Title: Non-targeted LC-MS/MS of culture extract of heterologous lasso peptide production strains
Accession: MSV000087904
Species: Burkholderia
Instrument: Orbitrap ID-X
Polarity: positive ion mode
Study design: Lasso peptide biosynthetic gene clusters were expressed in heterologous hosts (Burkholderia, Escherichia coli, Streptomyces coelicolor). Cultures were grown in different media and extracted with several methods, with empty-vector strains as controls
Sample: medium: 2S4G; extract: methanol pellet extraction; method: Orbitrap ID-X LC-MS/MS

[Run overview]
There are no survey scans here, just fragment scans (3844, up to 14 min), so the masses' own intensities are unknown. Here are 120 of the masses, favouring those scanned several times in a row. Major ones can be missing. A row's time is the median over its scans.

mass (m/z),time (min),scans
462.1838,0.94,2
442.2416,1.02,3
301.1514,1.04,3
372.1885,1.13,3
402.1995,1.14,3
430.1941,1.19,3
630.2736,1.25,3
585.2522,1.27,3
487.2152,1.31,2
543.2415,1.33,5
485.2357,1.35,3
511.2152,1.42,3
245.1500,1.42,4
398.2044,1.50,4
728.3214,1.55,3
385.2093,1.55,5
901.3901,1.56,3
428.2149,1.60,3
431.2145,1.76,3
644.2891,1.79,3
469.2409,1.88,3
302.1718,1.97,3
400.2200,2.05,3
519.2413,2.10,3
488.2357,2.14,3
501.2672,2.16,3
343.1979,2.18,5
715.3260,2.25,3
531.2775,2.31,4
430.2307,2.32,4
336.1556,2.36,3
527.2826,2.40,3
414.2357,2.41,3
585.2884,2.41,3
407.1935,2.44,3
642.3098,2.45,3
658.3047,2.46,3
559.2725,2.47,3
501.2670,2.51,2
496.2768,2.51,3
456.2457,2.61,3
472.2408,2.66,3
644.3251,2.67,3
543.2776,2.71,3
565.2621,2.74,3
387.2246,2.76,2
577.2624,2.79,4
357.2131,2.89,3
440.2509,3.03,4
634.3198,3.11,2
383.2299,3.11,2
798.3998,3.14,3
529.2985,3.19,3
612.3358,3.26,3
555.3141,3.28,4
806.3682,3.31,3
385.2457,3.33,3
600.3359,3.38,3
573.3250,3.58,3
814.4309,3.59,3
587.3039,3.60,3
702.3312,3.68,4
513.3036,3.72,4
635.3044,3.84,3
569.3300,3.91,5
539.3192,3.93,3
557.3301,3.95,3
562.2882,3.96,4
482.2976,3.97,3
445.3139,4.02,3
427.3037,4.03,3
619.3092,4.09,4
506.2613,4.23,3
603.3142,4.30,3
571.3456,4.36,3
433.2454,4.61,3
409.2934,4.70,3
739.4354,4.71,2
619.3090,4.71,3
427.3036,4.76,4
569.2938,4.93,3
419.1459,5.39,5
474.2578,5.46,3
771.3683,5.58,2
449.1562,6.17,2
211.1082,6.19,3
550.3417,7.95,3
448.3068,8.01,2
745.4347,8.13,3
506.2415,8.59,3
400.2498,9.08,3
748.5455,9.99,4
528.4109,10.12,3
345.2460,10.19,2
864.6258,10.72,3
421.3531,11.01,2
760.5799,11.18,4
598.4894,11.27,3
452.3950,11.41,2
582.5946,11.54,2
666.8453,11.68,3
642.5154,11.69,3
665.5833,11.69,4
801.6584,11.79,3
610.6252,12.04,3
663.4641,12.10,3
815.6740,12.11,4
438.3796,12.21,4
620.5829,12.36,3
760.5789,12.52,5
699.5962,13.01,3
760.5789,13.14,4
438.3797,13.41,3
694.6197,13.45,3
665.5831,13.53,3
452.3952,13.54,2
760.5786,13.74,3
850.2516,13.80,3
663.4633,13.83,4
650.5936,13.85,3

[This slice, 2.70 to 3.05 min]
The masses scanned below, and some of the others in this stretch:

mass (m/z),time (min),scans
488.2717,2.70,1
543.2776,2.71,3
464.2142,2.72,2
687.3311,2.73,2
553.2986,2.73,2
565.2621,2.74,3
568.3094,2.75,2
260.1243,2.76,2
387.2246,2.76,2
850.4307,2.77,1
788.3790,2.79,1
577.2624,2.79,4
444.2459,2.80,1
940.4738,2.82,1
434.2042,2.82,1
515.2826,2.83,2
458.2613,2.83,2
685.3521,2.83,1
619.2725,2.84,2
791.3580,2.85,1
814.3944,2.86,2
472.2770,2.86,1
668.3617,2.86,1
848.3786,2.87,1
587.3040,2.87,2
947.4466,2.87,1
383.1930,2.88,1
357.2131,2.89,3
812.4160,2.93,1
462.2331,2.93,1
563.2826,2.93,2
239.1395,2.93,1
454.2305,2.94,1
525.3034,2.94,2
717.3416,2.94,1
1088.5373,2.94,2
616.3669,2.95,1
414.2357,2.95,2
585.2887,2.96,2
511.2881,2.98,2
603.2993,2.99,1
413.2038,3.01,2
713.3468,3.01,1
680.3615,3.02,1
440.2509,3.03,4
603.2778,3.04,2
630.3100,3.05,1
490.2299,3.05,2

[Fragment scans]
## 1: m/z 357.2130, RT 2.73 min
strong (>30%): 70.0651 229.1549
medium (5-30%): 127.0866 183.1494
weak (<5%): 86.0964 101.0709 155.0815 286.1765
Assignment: [M+H]+ of C16H28N4O5; a weak lead is CCC(C)C(NC(=O)C1CCCN1C(=O)CNC(=O)C(C)N)C(=O)O or something close to it. Estimated probability 0.52.
Possible structures for C16H28N4O5 [M+H]+ (probability):
CCC(C)C(NC(=O)C1CCCN1C(=O)CNC(=O)C(C)N)C(=O)O, p=0.12
CC(C)CC(NC(=O)C1CCCN1C(=O)CNC(=O)C(C)N)C(=O)O (in silico), p=0.03
none of these, p=0.85
Peak assignments:
70.0651: C4H8N+
127.0866: C6H11N2O+
155.0815: C7H11N2O2+
183.1494: C10H19N2O+
229.1549: C11H21N2O3+

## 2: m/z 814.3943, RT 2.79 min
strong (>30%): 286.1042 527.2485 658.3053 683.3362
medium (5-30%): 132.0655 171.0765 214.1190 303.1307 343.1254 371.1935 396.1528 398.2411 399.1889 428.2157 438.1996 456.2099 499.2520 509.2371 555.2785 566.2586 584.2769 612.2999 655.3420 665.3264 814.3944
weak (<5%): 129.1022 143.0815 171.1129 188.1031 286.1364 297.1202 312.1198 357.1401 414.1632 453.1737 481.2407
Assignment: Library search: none. No formula scored well. Low-mass fragments fit 171.0765 C7H11N2O3+, 132.0655 C5H10NO3+.

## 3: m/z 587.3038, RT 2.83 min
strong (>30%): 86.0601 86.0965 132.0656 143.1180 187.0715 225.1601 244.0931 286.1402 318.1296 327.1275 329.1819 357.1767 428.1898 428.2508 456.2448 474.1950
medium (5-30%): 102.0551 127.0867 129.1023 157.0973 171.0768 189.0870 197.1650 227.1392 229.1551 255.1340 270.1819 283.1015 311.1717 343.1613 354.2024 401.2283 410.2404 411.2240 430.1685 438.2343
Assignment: C25H43N6O10+; most likely C25H42N6O10 as [M+H]+. No structure assigned. A better scan would help confirm this. Estimated probability 0.86.
Peak assignments:
86.0601: C4H8NO+
86.0965: C5H12N+
102.0551: C4H8NO2+
127.0867: C6H11N2O+
129.1023: C6H13N2O+
132.0656: C5H10NO3+
143.1180: C7H15N2O+
157.0973: C7H13N2O2+
171.0768: C7H11N2O3+
187.0715: C7H11N2O4+
189.0870: C7H13N2O4+
197.1650: C11H21N2O+
225.1601: C12H21N2O2+
227.1392: C11H19N2O3+
229.1551: C11H21N2O3+
244.0931: C9H14N3O5+
255.1340: C12H19N2O4+
270.1819: C13H24N3O3+
283.1015: C10H19O9+
286.1402: C12H20N3O5+
311.1717: C14H23N4O4+
318.1296: C12H20N3O7+
354.2024: C17H28N3O5+
401.2283: C19H33N2O7+
410.2404: C19H32N5O5+
428.1898: C18H28N4O8+•
430.1685: C17H26N4O9+•
456.2448: C20H34N5O7+
474.1950: C19H30N4O10+•

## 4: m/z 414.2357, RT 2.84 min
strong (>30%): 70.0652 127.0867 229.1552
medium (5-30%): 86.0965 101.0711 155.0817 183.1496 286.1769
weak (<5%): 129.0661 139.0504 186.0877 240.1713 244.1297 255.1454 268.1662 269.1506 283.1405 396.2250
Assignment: C18H32N5O6+; most likely C18H31N5O6 as [M+H]+. No structure assigned. Estimated probability 0.91.
Peak assignments:
70.0652: C4H8N+
86.0965: C5H12N+
101.0711: C4H9N2O+
127.0867: C6H11N2O+
129.0661: C5H9N2O2+
155.0817: C7H11N2O2+
183.1496: C10H19N2O+
229.1552: C11H21N2O3+
244.1297: C10H18N3O4+
286.1769: C13H24N3O4+
396.2250: C18H30N5O5+ (H2O lost)

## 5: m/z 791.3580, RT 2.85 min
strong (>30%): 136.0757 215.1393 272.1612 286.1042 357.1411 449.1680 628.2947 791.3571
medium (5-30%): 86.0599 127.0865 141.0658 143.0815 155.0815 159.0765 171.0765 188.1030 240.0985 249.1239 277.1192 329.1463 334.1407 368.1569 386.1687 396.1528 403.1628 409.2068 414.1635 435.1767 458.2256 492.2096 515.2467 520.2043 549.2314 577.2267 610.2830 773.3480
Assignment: Ion formula probably C35H51N8O13+. Estimated probability 0.59.
Peak assignments:
86.0599: C4H8NO+
127.0865: C6H11N2O+
136.0757: C8H10NO+
141.0658: C6H9N2O2+
143.0815: C6H11N2O2+
155.0815: C7H11N2O2+
159.0765: C6H11N2O3+
171.0765: C7H11N2O3+
188.1030: C7H14N3O3+
215.1393: C10H19N2O3+
249.1239: C13H17N2O3+
368.1569: C15H22N5O6+
458.2256: C19H32N5O8+
610.2830: C26H40N7O10+
773.3480: C35H49N8O12+ (H2O lost)
791.3571: C35H51N8O13+ (precursor)

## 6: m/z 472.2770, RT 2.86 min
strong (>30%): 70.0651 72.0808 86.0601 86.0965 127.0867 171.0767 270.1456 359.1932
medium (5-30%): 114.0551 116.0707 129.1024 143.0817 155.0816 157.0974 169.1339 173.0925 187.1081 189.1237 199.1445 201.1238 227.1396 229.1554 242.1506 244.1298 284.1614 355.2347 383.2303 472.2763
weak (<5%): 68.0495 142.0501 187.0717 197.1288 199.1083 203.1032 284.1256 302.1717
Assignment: C21H38N5O7+; most likely C21H37N5O7 as [M+H]+. No structure assigned. Estimated probability 0.91.
Peak assignments:
70.0651: C4H8N+
72.0808: C4H10N+
86.0601: C4H8NO+
86.0965: C5H12N+
114.0551: C5H8NO2+
116.0707: C5H10NO2+
127.0867: C6H11N2O+
129.1024: C6H13N2O+
142.0501: C6H8NO3+
143.0817: C6H11N2O2+
155.0816: C7H11N2O2+
157.0974: C7H13N2O2+
169.1339: C9H17N2O+
171.0767: C7H11N2O3+
173.0925: C7H13N2O3+
187.1081: C8H15N2O3+
189.1237: C8H17N2O3+
199.1083: C9H15N2O3+
199.1445: C10H19N2O2+
201.1238: C9H17N2O3+
227.1396: C11H19N2O3+
229.1554: C11H21N2O3+
242.1506: C11H20N3O3+
244.1298: C10H18N3O4+
270.1456: C12H20N3O4+
284.1614: C13H22N3O4+
355.2347: C17H31N4O4+
359.1932: C15H27N4O6+
472.2763: C21H38N5O7+ (precursor)

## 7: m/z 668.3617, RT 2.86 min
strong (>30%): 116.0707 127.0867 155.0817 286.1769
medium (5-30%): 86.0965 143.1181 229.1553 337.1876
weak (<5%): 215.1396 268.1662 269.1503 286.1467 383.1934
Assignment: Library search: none. No formula scored well. Low-mass fragments fit 155.0817 C7H11N2O2+, 143.1181 C7H15N2O+, 127.0867 C6H11N2O+, 116.0707 C5H10NO2+, 86.0965 C5H12N+.

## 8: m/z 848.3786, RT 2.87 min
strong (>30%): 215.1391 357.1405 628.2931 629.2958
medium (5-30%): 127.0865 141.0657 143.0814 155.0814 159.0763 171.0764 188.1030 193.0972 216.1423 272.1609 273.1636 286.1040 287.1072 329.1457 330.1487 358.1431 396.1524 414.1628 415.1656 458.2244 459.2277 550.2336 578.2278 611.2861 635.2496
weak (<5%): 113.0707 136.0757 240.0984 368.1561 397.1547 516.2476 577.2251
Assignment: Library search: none. No formula scored well. Low-mass fragments fit 171.0764 C7H11N2O3+, 159.0763 C6H11N2O3+, 155.0814 C7H11N2O2+, 143.0814 C6H11N2O2+, 141.0657 C6H9N2O2+, 127.0865 C6H11N2O+.

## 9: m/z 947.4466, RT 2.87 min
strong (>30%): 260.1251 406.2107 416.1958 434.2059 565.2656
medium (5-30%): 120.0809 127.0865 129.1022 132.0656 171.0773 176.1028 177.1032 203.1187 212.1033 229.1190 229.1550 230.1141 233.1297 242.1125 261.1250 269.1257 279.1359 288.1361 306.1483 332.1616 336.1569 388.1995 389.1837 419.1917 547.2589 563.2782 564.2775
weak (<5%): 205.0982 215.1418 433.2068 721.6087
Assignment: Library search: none. No formula scored well. Low-mass fragments fit 132.0656 C5H10NO3+, 129.1022 C6H13N2O+, 127.0865 C6H11N2O+, 120.0809 C8H10N+. Often a marker: 120.0809 (phenylalanine immonium); isomers are possible.

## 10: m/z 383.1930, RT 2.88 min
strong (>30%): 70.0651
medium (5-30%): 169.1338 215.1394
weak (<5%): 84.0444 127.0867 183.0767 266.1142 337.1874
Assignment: C17H27N4O6+; most likely C17H26N4O6 as [M+H]+. No structure assigned. Estimated probability 0.96.
Possible structures for C17H26N4O6 [M+H]+ (probability):
CC(C)C(NC(=O)C1CCCN1C(=O)CNC(=O)C1CCC(=O)N1)C(=O)O (in silico), p=0.20
none of these, p=0.80
Peak assignments:
70.0651: C4H8N+
169.1338: C9H17N2O+
215.1394: C10H19N2O3+

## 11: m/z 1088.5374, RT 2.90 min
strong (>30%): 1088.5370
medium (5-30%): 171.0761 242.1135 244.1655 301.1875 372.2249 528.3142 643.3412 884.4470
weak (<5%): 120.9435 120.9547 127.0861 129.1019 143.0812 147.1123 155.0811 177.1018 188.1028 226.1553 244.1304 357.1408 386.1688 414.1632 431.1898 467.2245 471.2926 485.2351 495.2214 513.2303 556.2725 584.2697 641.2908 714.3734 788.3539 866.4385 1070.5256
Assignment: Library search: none. No formula scored well. Precursor loses H2O to 1070.5256. Low-mass fragments fit 171.0761 C7H11N2O3+, 147.1123 C6H15N2O2+, 143.0812 C6H11N2O2+.

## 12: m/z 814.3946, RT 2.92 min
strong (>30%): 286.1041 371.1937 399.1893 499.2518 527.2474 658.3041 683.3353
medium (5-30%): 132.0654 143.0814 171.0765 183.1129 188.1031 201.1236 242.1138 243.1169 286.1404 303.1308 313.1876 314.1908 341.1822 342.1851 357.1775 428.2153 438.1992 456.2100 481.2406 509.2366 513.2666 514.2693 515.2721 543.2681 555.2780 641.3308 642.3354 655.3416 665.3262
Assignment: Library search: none. No formula scored well. Low-mass fragments fit 171.0765 C7H11N2O3+, 143.0814 C6H11N2O2+, 132.0654 C5H10NO3+.

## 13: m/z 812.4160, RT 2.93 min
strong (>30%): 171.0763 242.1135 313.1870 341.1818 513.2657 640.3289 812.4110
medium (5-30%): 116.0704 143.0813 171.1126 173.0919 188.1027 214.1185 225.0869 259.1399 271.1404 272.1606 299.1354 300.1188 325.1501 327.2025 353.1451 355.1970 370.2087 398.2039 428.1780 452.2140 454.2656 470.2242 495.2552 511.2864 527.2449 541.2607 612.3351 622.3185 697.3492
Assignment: Ion formula probably C35H58N9O13+. Estimated probability 0.56.
Peak assignments:
116.0704: C5H10NO2+
143.0813: C6H11N2O2+
171.0763: C7H11N2O3+
171.1126: C8H15N2O2+
173.0919: C7H13N2O3+
188.1027: C7H14N3O3+
214.1185: C9H16N3O3+
225.0869: C10H13N2O4+
242.1135: C10H16N3O4+
259.1399: C10H19N4O4+
272.1606: C12H22N3O4+
300.1188: C12H18N3O6+
697.3492: C30H49N8O11+
812.4110: C35H58N9O13+ (precursor)

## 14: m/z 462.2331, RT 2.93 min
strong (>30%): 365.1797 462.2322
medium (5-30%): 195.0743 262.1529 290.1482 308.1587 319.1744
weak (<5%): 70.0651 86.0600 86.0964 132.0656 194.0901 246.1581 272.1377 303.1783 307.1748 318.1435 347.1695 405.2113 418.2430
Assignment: C20H33N5NaO6+; most likely C20H33N5O6 as [M+Na]+. No structure assigned. Estimated probability 0.99.
Possible structures for C20H33N5O6 [M+Na]+ (probability):
CC(C)CC(NC(=O)C1CCCN1C(=O)CN)C(=O)NCC(=O)N1CCCC1C(=O)O, p=0.13
CCC(C)C(NC(=O)C1CCCN1C(=O)CN)C(=O)NCC(=O)N1CCCC1C(=O)O, p=0.03
none of these, p=0.84
Peak assignments:
70.0651: C4H8N+
86.0964: C5H12N+
132.0656: C5H10NO3+
195.0743: C7H12N2NaO3+
262.1529: C12H21N3NaO2+
290.1482: C13H21N3NaO3+
308.1587: C13H23N3NaO4+
319.1744: C14H24N4NaO3+
347.1695: C15H24N4NaO4+
365.1797: C15H26N4NaO5+ (C5H7NO lost)
462.2322: C20H33N5NaO6+ (precursor)

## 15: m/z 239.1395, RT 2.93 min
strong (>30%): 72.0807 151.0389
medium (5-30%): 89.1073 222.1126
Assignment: C12H19N2O3+; most likely C12H18N2O3 as [M+H]+. No structure assigned. Estimated probability 0.99.
Possible structures for C12H18N2O3 [M+H]+ (probability):
COc1cc(C(=O)NCCCCN)ccc1O (in silico), p=0.21
none of these, p=0.79
Peak assignments:
72.0807: C4H10N+
89.1073: C4H13N2+
151.0389: C8H7O3+ (C4H12N2 lost)
222.1126: C12H16NO3+ (NH3 lost)

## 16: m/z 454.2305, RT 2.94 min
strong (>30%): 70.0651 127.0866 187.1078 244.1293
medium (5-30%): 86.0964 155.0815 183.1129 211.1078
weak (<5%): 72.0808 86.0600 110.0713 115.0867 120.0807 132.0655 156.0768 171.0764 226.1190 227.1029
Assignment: Ion formula C20H32N5O7+; adduct and structure open. Estimated probability 1.00.
Peak assignments:
70.0651: C4H8N+
72.0808: C4H10N+
86.0964: C5H12N+
127.0866: C6H11N2O+
155.0815: C7H11N2O2+
183.1129: C9H15N2O2+
187.1078: C8H15N2O3+
211.1078: C10H15N2O3+
244.1293: C10H18N3O4+

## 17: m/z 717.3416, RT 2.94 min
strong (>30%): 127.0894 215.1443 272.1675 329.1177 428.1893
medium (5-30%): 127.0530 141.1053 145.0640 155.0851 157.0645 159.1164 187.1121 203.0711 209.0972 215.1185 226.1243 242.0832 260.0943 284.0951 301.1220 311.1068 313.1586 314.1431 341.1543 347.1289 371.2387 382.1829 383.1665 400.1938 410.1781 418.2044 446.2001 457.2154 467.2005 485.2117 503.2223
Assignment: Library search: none. No formula scored well. Low-mass fragments fit 159.1164 C12H15+, 155.0851 C12H11+.

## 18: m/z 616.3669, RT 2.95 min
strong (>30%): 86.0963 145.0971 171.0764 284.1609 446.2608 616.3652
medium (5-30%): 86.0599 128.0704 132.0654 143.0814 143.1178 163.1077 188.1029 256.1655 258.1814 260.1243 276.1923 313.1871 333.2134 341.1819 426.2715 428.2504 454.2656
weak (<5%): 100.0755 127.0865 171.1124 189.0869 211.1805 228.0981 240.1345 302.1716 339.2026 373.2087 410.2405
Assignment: C27H50N7O9+; most likely C27H49N7O9 as [M+H]+. No structure assigned. Estimated probability 0.94.
Peak assignments:
86.0599: C4H8NO+
86.0963: C5H12N+
100.0755: C5H10NO+
128.0704: C6H10NO2+
132.0654: C5H10NO3+
143.0814: C6H11N2O2+
143.1178: C7H15N2O+
145.0971: C6H13N2O2+
163.1077: C6H15N2O3+
171.0764: C7H11N2O3+
171.1124: C8H15N2O2+
188.1029: C7H14N3O3+
240.1345: C11H18N3O3+
256.1655: C12H22N3O3+
258.1814: C12H24N3O3+
260.1243: C10H18N3O5+
313.1871: C14H25N4O4+
333.2134: C14H29N4O5+
428.2504: C19H34N5O6+
446.2608: C19H36N5O7+
454.2656: C21H36N5O6+
616.3652: C27H50N7O9+ (precursor)

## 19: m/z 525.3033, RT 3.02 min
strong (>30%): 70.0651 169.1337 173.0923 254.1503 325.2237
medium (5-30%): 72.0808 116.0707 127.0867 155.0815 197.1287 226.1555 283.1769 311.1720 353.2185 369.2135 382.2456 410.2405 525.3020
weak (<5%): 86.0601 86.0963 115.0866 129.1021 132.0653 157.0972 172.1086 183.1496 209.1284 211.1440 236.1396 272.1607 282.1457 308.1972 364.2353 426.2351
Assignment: C24H41N6O7+; most likely C24H40N6O7 as [M+H]+. No structure assigned. Estimated probability 0.98. Class: Polypeptides.
Peak assignments:
70.0651: C4H8N+
72.0808: C4H10N+
116.0707: C5H10NO2+
127.0867: C6H11N2O+
155.0815: C7H11N2O2+
169.1337: C9H17N2O+
173.0923: C7H13N2O3+
197.1287: C10H17N2O2+
226.1555: C11H20N3O2+
254.1503: C12H20N3O3+
272.1607: C12H22N3O4+
282.1457: C13H20N3O4+
283.1769: C13H23N4O3+
311.1720: C14H23N4O4+
325.2237: C16H29N4O3+
353.2185: C17H29N4O4+
369.2135: C17H29N4O5+
382.2456: C18H32N5O4+
410.2405: C19H32N5O5+
426.2351: C19H32N5O6+ (C5H9NO lost)
525.3020: C24H41N6O7+ (precursor)

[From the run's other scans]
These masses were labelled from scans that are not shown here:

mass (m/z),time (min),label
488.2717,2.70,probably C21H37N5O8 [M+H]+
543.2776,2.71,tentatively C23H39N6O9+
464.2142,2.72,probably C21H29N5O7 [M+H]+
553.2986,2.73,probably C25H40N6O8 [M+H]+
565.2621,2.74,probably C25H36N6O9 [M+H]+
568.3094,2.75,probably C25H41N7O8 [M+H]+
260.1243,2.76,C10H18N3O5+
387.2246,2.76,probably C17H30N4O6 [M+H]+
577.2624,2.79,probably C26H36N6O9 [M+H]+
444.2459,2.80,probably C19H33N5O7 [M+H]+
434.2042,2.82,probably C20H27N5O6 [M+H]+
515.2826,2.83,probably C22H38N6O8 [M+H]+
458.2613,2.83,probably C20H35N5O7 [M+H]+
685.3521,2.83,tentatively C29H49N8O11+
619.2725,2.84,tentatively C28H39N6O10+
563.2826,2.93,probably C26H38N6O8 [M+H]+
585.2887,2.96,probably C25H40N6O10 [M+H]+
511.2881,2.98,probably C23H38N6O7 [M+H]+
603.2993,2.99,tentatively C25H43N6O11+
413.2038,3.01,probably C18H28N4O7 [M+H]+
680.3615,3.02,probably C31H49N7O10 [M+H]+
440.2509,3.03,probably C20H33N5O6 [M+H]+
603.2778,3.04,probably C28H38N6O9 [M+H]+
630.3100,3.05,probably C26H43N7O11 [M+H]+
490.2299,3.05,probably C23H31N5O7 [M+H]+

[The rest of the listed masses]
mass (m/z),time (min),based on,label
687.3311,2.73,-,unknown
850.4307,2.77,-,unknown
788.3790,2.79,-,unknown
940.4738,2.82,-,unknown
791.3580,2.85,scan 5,tentatively C35H51N8O13+
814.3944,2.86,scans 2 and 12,unknown
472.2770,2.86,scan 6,probably C21H37N5O7 [M+H]+
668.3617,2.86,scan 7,unknown
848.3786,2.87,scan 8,unknown
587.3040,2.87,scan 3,probably C25H42N6O10 [M+H]+
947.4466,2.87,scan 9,unknown
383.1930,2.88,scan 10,probably C17H26N4O6 [M+H]+
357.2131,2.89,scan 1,"tentatively CCC(C)C(NC(=O)C1CCCN1C(=O)CNC(=O)C(C)N)C(=O)O or an isomer, C16H28N4O5 [M+H]+"
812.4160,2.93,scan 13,tentatively C35H58N9O13+
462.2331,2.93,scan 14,probably C20H33N5O6 [M+Na]+
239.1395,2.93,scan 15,probably C12H18N2O3 [M+H]+
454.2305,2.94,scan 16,C20H32N5O7+
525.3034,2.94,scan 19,probably C24H40N6O7 [M+H]+
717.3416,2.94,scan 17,unknown
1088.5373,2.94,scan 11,unknown
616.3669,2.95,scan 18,probably C27H49N7O9 [M+H]+
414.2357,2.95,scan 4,probably C18H31N5O6 [M+H]+
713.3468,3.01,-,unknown